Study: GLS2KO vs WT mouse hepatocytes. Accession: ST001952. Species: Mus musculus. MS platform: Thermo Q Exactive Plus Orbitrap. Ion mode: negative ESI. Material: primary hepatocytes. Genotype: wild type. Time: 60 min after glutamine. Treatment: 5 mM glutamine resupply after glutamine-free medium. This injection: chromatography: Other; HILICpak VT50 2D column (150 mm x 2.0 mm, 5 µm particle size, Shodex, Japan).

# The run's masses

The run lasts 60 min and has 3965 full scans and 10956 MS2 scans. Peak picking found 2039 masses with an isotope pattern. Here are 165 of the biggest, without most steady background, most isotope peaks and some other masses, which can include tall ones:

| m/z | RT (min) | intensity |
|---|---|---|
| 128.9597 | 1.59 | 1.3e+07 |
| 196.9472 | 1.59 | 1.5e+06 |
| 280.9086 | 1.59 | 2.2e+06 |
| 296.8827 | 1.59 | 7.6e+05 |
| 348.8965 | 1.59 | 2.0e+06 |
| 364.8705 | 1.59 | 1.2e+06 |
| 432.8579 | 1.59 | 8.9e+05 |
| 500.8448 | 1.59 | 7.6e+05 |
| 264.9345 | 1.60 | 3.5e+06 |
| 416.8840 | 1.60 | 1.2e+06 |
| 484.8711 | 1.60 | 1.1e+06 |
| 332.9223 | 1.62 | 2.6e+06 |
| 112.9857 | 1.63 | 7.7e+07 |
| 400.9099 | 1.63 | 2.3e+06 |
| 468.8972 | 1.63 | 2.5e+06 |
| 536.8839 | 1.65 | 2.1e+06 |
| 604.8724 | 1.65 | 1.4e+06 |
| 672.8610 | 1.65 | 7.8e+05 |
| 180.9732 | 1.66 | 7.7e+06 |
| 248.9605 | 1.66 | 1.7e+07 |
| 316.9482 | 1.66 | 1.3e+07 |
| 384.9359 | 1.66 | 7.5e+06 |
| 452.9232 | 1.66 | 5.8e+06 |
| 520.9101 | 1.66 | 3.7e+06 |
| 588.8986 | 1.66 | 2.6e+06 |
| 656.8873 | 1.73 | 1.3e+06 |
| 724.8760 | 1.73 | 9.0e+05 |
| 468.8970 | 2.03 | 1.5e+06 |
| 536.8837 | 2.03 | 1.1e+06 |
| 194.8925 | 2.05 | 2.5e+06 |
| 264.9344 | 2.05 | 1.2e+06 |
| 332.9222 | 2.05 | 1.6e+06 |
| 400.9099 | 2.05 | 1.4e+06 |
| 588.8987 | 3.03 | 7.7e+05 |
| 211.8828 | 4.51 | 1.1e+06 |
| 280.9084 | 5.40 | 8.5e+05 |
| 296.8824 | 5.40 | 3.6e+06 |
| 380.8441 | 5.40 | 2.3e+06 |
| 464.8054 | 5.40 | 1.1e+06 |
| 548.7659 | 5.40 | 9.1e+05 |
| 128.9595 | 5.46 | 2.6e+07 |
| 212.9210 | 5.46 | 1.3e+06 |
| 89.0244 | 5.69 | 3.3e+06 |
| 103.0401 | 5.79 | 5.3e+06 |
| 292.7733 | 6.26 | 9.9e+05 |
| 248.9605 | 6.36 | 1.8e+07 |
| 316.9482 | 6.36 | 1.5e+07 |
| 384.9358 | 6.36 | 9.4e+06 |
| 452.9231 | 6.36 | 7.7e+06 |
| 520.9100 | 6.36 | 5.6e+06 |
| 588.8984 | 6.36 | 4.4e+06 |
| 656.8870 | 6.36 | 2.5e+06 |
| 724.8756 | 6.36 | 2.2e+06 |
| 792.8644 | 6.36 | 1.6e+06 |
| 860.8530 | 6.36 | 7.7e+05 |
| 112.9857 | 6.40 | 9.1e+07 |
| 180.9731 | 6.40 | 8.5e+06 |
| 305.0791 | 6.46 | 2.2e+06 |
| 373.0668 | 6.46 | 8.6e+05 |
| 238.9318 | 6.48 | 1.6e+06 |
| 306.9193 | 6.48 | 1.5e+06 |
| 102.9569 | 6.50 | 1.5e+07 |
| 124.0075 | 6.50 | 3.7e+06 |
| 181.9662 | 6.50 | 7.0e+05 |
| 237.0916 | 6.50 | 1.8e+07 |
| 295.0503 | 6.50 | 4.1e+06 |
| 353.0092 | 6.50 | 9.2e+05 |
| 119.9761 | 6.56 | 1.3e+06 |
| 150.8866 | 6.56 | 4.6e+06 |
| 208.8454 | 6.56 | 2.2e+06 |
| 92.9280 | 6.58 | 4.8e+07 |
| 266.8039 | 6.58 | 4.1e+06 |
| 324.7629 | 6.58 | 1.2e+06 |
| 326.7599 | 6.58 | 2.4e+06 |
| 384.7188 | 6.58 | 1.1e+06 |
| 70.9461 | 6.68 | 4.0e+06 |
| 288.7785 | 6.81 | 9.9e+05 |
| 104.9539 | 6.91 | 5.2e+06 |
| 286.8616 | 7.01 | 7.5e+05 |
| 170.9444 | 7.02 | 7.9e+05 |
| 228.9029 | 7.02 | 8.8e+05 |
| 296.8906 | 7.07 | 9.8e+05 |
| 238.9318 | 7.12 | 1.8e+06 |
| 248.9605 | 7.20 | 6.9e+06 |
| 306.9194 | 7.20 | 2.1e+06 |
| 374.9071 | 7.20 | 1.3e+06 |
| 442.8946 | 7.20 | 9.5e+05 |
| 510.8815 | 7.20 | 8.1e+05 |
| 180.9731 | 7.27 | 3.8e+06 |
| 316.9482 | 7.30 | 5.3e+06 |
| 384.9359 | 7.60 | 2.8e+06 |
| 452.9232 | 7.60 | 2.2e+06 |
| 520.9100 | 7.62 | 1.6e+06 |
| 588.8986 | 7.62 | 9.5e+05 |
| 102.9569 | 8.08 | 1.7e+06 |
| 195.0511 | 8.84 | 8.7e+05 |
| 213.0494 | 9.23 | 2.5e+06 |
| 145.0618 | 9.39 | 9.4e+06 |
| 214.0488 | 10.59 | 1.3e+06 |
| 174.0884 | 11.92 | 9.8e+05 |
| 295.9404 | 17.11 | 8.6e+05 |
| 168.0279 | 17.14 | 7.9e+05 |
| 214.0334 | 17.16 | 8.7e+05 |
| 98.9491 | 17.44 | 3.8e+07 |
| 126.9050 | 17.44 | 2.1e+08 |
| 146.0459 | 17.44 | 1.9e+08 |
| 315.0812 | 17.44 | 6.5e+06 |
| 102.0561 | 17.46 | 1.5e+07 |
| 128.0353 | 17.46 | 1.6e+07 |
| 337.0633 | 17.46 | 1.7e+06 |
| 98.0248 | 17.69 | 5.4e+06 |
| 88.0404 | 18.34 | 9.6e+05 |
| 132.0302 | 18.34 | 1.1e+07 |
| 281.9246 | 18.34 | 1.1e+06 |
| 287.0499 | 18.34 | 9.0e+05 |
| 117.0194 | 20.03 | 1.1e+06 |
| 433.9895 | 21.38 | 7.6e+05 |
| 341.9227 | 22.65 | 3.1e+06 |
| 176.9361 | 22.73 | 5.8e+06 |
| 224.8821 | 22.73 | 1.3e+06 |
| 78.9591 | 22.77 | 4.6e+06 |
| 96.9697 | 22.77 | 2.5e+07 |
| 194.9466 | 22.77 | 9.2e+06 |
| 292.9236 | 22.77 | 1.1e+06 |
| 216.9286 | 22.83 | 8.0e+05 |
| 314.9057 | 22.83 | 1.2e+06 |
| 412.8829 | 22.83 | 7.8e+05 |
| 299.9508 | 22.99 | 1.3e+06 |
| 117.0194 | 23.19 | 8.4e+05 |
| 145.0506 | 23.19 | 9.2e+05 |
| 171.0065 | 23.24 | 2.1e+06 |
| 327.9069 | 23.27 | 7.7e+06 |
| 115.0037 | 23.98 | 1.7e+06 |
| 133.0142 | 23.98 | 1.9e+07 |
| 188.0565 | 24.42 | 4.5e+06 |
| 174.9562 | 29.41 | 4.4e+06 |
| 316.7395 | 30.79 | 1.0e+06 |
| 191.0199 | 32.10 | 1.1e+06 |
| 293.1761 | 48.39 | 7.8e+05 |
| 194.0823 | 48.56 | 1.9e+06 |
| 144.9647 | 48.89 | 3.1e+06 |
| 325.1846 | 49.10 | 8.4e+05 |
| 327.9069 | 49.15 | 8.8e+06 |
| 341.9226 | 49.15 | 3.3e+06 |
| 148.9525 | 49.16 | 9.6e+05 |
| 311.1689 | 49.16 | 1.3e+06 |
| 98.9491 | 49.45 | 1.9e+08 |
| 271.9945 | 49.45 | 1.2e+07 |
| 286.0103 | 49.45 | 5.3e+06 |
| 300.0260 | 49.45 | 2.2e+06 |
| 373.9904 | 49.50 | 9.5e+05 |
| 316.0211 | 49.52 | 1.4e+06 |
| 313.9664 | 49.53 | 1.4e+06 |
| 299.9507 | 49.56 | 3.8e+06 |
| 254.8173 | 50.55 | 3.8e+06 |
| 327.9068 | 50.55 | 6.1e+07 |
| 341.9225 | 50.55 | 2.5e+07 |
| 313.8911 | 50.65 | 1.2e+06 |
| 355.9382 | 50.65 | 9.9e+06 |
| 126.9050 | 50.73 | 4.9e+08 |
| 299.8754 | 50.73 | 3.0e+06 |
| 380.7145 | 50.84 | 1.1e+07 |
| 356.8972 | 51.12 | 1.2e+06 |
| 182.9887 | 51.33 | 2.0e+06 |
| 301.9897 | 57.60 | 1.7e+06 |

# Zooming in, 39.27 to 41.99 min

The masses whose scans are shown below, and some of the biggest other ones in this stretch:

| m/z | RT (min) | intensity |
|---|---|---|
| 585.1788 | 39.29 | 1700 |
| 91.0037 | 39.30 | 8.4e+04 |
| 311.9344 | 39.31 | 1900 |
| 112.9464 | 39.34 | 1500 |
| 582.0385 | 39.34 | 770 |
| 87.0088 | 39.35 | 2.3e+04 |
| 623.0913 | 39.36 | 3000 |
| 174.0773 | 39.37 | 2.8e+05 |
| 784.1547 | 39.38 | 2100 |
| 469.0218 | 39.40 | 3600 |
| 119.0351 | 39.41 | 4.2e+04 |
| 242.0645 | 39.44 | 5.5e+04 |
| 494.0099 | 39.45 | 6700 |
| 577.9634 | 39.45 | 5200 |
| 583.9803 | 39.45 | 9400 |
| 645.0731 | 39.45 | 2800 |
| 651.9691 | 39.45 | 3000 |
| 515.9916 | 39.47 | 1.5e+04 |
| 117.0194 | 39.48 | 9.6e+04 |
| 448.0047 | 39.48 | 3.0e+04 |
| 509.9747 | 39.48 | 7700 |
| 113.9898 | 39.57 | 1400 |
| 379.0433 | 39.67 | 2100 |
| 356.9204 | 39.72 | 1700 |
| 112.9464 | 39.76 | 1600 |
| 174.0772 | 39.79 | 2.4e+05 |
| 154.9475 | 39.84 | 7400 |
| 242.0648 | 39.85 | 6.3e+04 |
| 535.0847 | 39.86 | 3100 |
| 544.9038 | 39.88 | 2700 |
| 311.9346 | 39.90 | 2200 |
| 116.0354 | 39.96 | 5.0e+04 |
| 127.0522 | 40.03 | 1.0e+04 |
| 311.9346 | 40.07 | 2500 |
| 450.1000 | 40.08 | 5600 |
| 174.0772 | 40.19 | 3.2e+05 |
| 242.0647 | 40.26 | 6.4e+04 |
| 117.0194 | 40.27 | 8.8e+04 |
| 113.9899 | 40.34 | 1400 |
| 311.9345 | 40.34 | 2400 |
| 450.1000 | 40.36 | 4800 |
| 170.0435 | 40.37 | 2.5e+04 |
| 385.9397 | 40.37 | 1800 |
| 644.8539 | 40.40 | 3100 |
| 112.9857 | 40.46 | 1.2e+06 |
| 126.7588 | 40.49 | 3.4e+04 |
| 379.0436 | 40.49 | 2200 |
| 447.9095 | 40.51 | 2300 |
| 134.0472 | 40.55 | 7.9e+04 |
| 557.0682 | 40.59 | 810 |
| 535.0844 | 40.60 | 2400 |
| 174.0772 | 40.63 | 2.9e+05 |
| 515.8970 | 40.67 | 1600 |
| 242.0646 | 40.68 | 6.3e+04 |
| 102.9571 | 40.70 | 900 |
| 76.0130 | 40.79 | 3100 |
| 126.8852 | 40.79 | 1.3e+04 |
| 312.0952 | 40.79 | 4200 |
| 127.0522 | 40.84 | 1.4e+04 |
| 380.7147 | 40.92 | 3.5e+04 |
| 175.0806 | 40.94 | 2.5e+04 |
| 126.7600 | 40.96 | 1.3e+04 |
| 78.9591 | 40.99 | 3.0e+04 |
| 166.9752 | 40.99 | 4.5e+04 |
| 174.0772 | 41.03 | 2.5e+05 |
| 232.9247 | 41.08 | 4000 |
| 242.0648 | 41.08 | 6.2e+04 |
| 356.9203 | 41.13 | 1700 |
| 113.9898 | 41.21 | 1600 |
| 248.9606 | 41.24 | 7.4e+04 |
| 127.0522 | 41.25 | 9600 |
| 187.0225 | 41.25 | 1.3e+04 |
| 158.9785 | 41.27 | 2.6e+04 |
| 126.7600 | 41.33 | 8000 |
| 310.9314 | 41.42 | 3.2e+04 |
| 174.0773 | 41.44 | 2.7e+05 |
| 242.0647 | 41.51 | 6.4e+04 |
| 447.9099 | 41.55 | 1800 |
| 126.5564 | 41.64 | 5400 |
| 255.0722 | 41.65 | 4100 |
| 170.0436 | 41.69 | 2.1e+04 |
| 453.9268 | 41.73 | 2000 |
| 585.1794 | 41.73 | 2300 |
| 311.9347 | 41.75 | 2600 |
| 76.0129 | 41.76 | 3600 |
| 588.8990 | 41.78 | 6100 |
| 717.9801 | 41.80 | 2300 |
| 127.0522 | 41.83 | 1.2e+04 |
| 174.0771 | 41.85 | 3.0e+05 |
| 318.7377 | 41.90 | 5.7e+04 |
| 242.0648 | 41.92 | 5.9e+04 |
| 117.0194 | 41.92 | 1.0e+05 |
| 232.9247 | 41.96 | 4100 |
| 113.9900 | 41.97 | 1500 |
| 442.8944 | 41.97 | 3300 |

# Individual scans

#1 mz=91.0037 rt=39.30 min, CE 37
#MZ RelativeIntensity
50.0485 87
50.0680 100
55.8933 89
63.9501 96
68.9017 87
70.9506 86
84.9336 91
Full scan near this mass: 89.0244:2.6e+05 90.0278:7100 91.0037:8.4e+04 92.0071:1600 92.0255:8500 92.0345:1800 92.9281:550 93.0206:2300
Ion formula probably C2H3O4-. Some main peaks are unassigned, so the spectrum may be mixed.

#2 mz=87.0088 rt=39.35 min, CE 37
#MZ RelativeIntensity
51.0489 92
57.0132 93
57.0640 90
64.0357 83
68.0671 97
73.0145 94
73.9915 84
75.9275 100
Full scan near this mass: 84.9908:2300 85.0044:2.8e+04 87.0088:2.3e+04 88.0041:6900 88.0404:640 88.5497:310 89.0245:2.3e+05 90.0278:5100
Ion formula probably C3H3O3-. Some main peaks are unassigned, so the spectrum may be mixed.

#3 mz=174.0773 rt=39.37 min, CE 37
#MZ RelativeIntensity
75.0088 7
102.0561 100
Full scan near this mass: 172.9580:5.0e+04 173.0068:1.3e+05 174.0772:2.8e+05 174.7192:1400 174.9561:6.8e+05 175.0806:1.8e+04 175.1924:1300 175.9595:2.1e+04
C7H12NO4-; most likely C7H13NO4 as [M-H]-. No structure assigned. Estimated probability 0.98. Likely class: Carboxylic acids and derivatives.
Peak assignments: 75.0088 C2H3O3- loss of C5H9NO | 102.0561 C4H8NO2- loss of C3H4O2

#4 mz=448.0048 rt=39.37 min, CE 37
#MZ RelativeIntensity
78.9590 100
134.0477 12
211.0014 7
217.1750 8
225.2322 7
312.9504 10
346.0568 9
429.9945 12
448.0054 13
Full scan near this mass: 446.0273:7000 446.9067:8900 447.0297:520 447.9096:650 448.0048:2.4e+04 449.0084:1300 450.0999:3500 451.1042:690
Likely inorganic or metal-containing ion. Estimated probability 0.80.

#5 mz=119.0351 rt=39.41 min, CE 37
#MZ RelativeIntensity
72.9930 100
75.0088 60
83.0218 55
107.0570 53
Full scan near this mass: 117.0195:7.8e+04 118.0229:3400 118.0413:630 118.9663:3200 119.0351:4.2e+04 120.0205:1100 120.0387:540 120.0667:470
Composition C4H7O4-; not identified further. Estimated probability 1.00.
Peak assignments: 72.9930 C2HO3- loss of C2H6O | 75.0088 C2H3O3- loss of C2H4O

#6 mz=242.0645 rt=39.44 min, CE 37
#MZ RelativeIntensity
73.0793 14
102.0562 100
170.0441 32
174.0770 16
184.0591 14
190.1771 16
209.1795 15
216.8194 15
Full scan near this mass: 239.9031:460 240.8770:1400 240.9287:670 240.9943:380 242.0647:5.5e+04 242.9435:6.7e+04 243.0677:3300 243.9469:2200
C8H13NNaO6-; most likely C7H13NO4 as [M-H+HCOONa]-. No structure assigned. This ion alone may not settle the call. Estimated probability 0.91.
Peak assignments: 102.0562 C4H8NO2- loss of C4H5NaO4 | 170.0441 C5H9NNaO4- loss of C3H4O2 | 174.0770 C7H12NO4- loss of CHNaO2 | 184.0591 C6H11NNaO4- loss of C2H2O2

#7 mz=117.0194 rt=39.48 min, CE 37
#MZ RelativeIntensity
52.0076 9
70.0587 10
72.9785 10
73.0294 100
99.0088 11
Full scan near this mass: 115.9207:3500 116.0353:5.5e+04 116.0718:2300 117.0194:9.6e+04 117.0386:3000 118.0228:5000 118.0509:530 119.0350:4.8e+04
C4H5O4-; most likely C4H6O4 as [M-H]-. No structure assigned. Estimated probability 0.99.
Chance of each structure for C4H6O4 [M-H]-: Succinic acid, O=C(O)CCC(=O)O: 0.48 | 3-Methoxy-3-oxopropanoic acid, COC(=O)CC(=O)O: 0.04 | not listed: 0.48
Peak assignments: 73.0294 C3H5O2- loss of CO2 | 99.0088 C4H3O3- loss of H2O

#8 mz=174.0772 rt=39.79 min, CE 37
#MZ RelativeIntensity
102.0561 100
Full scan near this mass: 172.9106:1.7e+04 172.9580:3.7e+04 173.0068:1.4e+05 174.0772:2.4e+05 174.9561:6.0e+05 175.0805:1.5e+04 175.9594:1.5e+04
Composition C7H12NO4-; not identified further. Estimated probability 1.00. Likely class: Carboxylic acids and derivatives.
Peak assignments: 102.0561 C4H8NO2- loss of C3H4O2

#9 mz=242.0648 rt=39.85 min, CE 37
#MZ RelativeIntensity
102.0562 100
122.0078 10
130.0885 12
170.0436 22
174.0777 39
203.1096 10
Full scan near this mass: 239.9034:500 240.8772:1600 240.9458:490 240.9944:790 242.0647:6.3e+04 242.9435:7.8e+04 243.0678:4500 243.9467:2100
C8H13NNaO6-; most likely C7H13NO4 as [M-H+HCOONa]-. No structure assigned. Estimated probability 0.92. Likely class: Carboxylic acids and derivatives. This ion alone may not settle the call.
Peak assignments: 102.0562 C4H8NO2- loss of C4H5NaO4 | 170.0436 C5H9NNaO4- loss of C3H4O2 | 174.0777 C7H12NO4- loss of CHNaO2

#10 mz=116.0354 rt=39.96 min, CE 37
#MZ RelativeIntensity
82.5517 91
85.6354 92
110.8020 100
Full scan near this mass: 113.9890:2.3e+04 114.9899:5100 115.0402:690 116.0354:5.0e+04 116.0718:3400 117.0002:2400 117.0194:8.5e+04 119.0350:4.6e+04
Ion formula probably C4H6NO3-. This scan alone may not settle the call. Some main peaks are unassigned, so the spectrum may be mixed.

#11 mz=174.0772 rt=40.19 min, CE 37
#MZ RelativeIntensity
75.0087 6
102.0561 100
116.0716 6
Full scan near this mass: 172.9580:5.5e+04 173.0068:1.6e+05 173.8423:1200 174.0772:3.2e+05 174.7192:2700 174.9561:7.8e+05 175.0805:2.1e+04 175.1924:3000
C7H12NO4-; most likely C7H13NO4 as [M-H]-. No structure assigned. Estimated probability 0.98. Likely class: Carboxylic acids and derivatives.
Peak assignments: 75.0087 C2H3O3- loss of C5H9NO | 102.0561 C4H8NO2- loss of C3H4O2 | 116.0716 C5H10NO2- loss of C2H2O2

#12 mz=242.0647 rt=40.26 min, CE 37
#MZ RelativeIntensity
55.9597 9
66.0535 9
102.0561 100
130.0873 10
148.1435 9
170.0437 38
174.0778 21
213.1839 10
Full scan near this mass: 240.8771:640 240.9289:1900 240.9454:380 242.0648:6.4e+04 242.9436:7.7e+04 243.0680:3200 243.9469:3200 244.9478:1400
C8H13NNaO6-; most likely C7H13NO4 as [M-H+HCOONa]-. No structure assigned. Estimated probability 0.92. Likely class: Carboxylic acids and derivatives. This ion alone may not settle the call.
Peak assignments: 102.0561 C4H8NO2- loss of C4H5NaO4 | 130.0873 C6H12NO2- loss of C2HNaO4 | 170.0437 C5H9NNaO4- loss of C3H4O2 | 174.0778 C7H12NO4- loss of CHNaO2

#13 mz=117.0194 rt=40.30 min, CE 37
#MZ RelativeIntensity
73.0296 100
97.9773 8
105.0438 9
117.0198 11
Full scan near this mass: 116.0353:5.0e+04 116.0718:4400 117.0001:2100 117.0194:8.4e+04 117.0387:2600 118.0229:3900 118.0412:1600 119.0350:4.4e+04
C4H5O4-; most likely C4H6O4 as [M-H]-. No structure assigned. Estimated probability 0.97.
Chance of each structure for C4H6O4 [M-H]-: Succinic acid, O=C(O)CCC(=O)O: 0.41 | Methylmalonic acid, CC(C(=O)O)C(=O)O: 0.06 | CC(O)C(=O)C(=O)O: 0.05 | not listed: 0.48
Peak assignments: 73.0296 C3H5O2- loss of CO2 | 117.0198 precursor

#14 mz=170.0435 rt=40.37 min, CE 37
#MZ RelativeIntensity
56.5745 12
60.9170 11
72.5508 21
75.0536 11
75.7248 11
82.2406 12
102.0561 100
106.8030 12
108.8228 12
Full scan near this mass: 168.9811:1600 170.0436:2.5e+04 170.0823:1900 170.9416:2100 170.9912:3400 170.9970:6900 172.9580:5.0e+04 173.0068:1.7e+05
Ion formula probably C5H9NNaO4-. This ion alone may not settle the call. Some main peaks are unassigned, so the spectrum may be mixed.

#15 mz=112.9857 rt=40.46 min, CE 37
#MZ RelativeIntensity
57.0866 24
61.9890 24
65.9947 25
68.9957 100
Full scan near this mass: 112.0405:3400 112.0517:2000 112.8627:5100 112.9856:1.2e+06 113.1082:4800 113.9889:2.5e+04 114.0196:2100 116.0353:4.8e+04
Composition C2F3O2-; not identified further. Estimated probability 1.00. Likely class: Carboxylic acids and derivatives.
Peak assignments: 68.9957 CF3- loss of CO2

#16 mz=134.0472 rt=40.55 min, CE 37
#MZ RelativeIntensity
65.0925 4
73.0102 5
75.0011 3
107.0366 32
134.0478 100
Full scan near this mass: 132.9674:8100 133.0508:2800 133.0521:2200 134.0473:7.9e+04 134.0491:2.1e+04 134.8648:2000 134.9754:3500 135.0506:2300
C5H4N5-; most likely C5H5N5 as [M-H]-. No structure assigned. Estimated probability 0.98.
Chance of each structure for C5H5N5 [M-H]-: Adenine, Nc1nc[nH]c2ncnc1-2: 0.48 | 1H-Pyrazolo[3,4-d]pyrimidin-4-amine, Nc1ncnc2[nH]ncc12: 0.03 | not listed: 0.49
Peak assignments: 107.0366 C4H3N4- loss of HCN | 134.0478 precursor

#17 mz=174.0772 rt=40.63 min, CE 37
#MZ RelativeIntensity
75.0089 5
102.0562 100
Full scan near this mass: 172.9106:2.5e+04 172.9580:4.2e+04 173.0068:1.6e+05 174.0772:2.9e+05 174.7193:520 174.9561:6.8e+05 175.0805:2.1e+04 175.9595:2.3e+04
C7H12NO4-; most likely C7H13NO4 as [M-H]-. No structure assigned. Estimated probability 0.98. Likely class: Carboxylic acids and derivatives.
Peak assignments: 75.0089 C2H3O3- loss of C5H9NO | 102.0562 C4H8NO2- loss of C3H4O2

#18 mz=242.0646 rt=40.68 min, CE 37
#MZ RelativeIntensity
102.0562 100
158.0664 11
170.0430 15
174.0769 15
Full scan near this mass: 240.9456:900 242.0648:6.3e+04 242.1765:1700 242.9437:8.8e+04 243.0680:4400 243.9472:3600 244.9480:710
C8H13NNaO6-; most likely C7H13NO4 as [M-H+HCOONa]-. No structure assigned. Estimated probability 0.92. Likely class: Carboxylic acids and derivatives. This ion alone may not settle the call.
Peak assignments: 102.0562 C4H8NO2- loss of C4H5NaO4 | 170.0430 C5H9NNaO4- loss of C3H4O2 | 174.0769 C7H12NO4- loss of CHNaO2

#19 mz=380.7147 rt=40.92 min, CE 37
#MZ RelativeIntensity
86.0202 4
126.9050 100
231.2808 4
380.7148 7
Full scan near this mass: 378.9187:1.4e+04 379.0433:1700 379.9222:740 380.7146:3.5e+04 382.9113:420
Likely inorganic or metal-containing ion. Estimated probability 0.65.

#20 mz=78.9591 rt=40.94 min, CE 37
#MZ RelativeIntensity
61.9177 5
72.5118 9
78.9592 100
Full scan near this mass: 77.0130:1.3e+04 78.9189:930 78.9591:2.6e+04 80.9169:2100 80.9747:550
Ion formula probably O3P-. Possibly formed in the source.

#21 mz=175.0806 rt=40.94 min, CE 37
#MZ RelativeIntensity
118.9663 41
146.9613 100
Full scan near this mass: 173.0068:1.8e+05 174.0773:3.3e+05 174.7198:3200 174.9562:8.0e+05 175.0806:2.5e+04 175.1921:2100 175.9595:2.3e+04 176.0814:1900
Likely inorganic or metal-containing ion. Estimated probability 0.80. The spectrum may be mixed.

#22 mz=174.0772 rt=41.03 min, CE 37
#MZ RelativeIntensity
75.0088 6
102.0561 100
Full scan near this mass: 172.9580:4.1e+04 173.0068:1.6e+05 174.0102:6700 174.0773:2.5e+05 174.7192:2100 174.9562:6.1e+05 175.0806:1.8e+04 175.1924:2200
Composition C7H12NO4-; not identified further. Estimated probability 1.00. Likely class: Carboxylic acids and derivatives.
Peak assignments: 75.0088 C2H3O3- loss of C5H9NO | 102.0561 C4H8NO2- loss of C3H4O2

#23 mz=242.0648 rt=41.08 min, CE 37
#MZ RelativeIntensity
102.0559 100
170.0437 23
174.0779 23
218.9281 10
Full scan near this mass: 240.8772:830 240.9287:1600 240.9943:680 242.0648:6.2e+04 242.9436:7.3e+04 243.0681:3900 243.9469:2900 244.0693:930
C8H13NNaO6-; most likely C7H13NO4 as [M-H+HCOONa]-. No structure assigned. Estimated probability 0.92. Likely class: Carboxylic acids and derivatives. This ion alone may not settle the call.
Peak assignments: 102.0559 C4H8NO2- loss of C4H5NaO4 | 170.0437 C5H9NNaO4- loss of C3H4O2 | 174.0779 C7H12NO4- loss of CHNaO2

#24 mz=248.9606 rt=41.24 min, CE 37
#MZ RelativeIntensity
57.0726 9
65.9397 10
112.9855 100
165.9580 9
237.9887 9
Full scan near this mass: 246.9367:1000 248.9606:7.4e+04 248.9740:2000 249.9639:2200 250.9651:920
Likely inorganic or metal-containing ion. Estimated probability 0.65.

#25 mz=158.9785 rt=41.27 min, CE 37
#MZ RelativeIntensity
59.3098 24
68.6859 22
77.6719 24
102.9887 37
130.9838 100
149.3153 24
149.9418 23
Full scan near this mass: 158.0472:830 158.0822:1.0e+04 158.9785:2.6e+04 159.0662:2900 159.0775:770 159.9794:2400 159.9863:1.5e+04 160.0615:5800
Likely magnesium adduct ion: MgC3H3O6-. This scan alone may not settle the call. Estimated probability 0.84.

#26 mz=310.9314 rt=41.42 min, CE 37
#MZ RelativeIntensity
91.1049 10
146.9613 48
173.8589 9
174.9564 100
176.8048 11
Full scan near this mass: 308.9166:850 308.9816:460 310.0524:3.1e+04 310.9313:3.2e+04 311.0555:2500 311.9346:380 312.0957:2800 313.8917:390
Likely inorganic or metal-containing ion. Estimated probability 0.65.

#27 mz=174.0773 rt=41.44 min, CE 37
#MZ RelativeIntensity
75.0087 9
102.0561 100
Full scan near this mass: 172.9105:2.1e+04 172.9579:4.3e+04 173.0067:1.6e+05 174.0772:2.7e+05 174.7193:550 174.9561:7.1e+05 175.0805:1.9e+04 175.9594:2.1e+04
C7H12NO4-; most likely C7H13NO4 as [M-H]-. No structure assigned. Estimated probability 0.98.
Peak assignments: 75.0087 C2H3O3- loss of C5H9NO | 102.0561 C4H8NO2- loss of C3H4O2

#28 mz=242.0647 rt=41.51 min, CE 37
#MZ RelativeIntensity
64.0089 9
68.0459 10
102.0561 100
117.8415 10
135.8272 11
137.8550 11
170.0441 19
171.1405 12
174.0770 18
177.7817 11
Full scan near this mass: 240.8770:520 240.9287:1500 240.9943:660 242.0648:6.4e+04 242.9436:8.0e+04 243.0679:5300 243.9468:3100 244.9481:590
C8H13NNaO6-; most likely C7H13NO4 as [M-H+HCOONa]-. No structure assigned. Estimated probability 0.92. Likely class: Carboxylic acids and derivatives. This ion alone may not settle the call.
Peak assignments: 102.0561 C4H8NO2- loss of C4H5NaO4 | 170.0441 C5H9NNaO4- loss of C3H4O2 | 174.0770 C7H12NO4- loss of CHNaO2

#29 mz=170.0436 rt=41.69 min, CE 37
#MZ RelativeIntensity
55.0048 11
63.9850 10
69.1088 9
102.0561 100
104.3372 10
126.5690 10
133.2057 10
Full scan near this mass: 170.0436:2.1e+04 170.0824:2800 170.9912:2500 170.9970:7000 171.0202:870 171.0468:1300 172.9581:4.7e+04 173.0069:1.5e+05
Composition C5H9NNaO4-; not identified further. This ion alone may not settle the call. Estimated probability 0.93.
Peak assignments: 102.0561 C4H8NO2- loss of CHNaO2

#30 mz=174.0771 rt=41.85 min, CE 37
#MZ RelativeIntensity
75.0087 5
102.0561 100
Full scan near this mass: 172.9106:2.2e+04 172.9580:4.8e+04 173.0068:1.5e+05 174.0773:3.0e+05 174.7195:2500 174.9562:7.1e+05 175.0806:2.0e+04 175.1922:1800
Composition C7H12NO4-; not identified further. Estimated probability 1.00. Likely class: Carboxylic acids and derivatives.
Peak assignments: 75.0087 C2H3O3- loss of C5H9NO | 102.0561 C4H8NO2- loss of C3H4O2

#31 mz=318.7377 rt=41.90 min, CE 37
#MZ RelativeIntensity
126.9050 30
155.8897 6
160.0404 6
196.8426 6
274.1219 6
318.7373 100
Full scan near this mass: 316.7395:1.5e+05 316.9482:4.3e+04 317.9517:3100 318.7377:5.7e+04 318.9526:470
Likely inorganic or metal-containing ion. Estimated probability 0.65.

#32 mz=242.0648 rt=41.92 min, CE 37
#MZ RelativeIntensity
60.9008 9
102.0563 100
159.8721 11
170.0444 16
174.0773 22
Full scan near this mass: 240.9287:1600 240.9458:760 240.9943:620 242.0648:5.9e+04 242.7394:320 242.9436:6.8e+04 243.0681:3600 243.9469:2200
C8H13NNaO6-; most likely C7H13NO4 as [M-H+HCOONa]-. No structure assigned. Estimated probability 0.92. Likely class: Carboxylic acids and derivatives. This ion alone may not settle the call.
Peak assignments: 102.0563 C4H8NO2- loss of C4H5NaO4 | 170.0444 C5H9NNaO4- loss of C3H4O2 | 174.0773 C7H12NO4- loss of CHNaO2

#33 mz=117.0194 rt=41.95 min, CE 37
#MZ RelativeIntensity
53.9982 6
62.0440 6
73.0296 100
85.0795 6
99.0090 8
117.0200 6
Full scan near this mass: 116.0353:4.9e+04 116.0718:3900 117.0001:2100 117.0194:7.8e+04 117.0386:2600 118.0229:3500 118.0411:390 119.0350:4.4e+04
C4H5O4-; most likely C4H6O4 as [M-H]-. No structure assigned. Estimated probability 0.99.
Chance of each structure for C4H6O4 [M-H]-: Succinic acid, O=C(O)CCC(=O)O: 0.48 | 3-Methoxy-3-oxopropanoic acid, COC(=O)CC(=O)O: 0.03 | not listed: 0.49
Peak assignments: 73.0296 C3H5O2- loss of CO2 | 99.0090 C4H3O3- loss of H2O | 117.0200 precursor

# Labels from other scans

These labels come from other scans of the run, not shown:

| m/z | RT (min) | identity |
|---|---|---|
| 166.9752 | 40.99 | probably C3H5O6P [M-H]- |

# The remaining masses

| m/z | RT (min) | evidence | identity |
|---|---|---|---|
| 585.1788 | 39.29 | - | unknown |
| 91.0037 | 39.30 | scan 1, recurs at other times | tentatively C2H3O4- (the spectrum may be mixed) (perhaps background, or a peak's tail) |
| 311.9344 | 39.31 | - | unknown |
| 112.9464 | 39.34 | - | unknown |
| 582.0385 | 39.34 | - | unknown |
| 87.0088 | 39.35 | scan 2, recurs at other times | tentatively C3H3O3- (the spectrum may be mixed) (perhaps background, or a peak's tail) |
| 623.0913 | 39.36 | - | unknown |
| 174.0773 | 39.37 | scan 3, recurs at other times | probably C7H13NO4 [M-H]- (perhaps background, or a peak's tail) |
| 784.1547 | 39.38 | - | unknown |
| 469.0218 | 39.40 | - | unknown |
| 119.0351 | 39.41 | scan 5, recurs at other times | C4H7O4- (perhaps background, or a peak's tail) |
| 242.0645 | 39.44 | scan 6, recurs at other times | probably C7H13NO4 [M-H+HCOONa]- (perhaps background, or a peak's tail) |
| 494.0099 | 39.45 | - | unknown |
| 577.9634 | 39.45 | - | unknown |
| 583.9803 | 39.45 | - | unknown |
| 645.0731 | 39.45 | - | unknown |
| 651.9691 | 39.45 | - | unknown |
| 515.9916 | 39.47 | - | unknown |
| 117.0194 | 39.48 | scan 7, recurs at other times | probably C4H6O4 [M-H]- (perhaps background, or a peak's tail) |
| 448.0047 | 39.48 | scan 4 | probably an inorganic or metal-containing ion |
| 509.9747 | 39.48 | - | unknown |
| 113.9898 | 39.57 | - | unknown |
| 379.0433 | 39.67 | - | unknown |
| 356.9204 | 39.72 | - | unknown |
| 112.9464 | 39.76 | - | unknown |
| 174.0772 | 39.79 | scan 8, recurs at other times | C7H12NO4- (perhaps background, or a peak's tail) |
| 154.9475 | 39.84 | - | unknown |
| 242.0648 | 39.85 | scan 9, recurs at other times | probably C7H13NO4 [M-H+HCOONa]- (perhaps background, or a peak's tail) |
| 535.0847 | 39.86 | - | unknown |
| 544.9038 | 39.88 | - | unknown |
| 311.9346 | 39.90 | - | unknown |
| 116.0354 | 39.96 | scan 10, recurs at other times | tentatively C4H6NO3- (the spectrum may be mixed) (perhaps background, or a peak's tail) |
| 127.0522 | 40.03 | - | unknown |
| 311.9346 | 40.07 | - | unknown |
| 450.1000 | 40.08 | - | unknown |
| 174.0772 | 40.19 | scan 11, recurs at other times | probably C7H13NO4 [M-H]- (perhaps background, or a peak's tail) |
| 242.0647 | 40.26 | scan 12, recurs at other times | probably C7H13NO4 [M-H+HCOONa]- (perhaps background, or a peak's tail) |
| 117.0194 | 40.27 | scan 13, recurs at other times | probably C4H6O4 [M-H]- (perhaps background, or a peak's tail) |
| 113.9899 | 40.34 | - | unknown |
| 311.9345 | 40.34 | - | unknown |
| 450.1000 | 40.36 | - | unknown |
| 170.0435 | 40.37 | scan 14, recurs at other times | tentatively C5H9NNaO4- (the spectrum may be mixed) (perhaps background, or a peak's tail) |
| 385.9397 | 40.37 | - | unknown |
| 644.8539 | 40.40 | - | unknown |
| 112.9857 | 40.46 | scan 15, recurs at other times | C2F3O2- (perhaps background, or a peak's tail) |
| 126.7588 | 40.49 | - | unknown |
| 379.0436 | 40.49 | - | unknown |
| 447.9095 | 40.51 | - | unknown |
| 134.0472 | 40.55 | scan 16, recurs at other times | probably C5H5N5 [M-H]- (perhaps background, or a peak's tail) |
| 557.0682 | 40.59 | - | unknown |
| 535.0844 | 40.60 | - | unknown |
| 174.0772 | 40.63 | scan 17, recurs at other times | probably C7H13NO4 [M-H]- (perhaps background, or a peak's tail) |
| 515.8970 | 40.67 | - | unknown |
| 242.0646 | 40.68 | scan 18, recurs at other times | probably C7H13NO4 [M-H+HCOONa]- (perhaps background, or a peak's tail) |
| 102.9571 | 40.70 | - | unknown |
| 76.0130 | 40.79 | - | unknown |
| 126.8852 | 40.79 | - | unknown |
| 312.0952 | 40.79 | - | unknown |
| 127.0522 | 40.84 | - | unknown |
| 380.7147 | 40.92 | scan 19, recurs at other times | probably an inorganic or metal-containing ion (perhaps background, or a peak's tail) |
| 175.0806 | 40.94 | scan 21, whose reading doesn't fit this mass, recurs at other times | unknown (perhaps background, or a peak's tail) |
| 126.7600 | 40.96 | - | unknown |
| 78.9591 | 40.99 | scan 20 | tentatively O3P- |
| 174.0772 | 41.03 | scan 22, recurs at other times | C7H12NO4- (perhaps background, or a peak's tail) |
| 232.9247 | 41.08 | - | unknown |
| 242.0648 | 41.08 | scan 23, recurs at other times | probably C7H13NO4 [M-H+HCOONa]- (perhaps background, or a peak's tail) |
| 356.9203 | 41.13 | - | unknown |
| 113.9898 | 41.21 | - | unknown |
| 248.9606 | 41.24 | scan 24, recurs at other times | probably an inorganic or metal-containing ion (perhaps background, or a peak's tail) |
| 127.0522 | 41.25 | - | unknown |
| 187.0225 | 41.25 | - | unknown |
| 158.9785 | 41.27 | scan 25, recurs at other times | probably a magnesium adduct ion (perhaps background, or a peak's tail) |
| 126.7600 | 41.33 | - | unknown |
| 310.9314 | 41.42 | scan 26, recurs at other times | probably an inorganic or metal-containing ion (perhaps background, or a peak's tail) |
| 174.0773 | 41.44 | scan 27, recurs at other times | probably C7H13NO4 [M-H]- (perhaps background, or a peak's tail) |
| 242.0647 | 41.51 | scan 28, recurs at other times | probably C7H13NO4 [M-H+HCOONa]- (perhaps background, or a peak's tail) |
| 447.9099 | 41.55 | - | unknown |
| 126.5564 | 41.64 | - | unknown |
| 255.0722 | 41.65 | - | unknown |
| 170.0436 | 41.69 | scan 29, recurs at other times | probably C5H9NNaO4- (perhaps background, or a peak's tail) |
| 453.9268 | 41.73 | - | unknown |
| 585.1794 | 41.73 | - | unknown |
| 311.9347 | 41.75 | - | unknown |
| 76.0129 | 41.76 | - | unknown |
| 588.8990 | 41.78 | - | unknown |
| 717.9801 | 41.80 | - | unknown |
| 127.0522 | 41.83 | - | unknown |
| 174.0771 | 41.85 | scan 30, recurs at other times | C7H12NO4- (perhaps background, or a peak's tail) |
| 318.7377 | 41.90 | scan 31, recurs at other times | probably an inorganic or metal-containing ion (perhaps background, or a peak's tail) |
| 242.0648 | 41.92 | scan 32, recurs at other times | probably C7H13NO4 [M-H+HCOONa]- (perhaps background, or a peak's tail) |
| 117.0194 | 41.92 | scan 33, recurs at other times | probably C4H6O4 [M-H]- (perhaps background, or a peak's tail) |
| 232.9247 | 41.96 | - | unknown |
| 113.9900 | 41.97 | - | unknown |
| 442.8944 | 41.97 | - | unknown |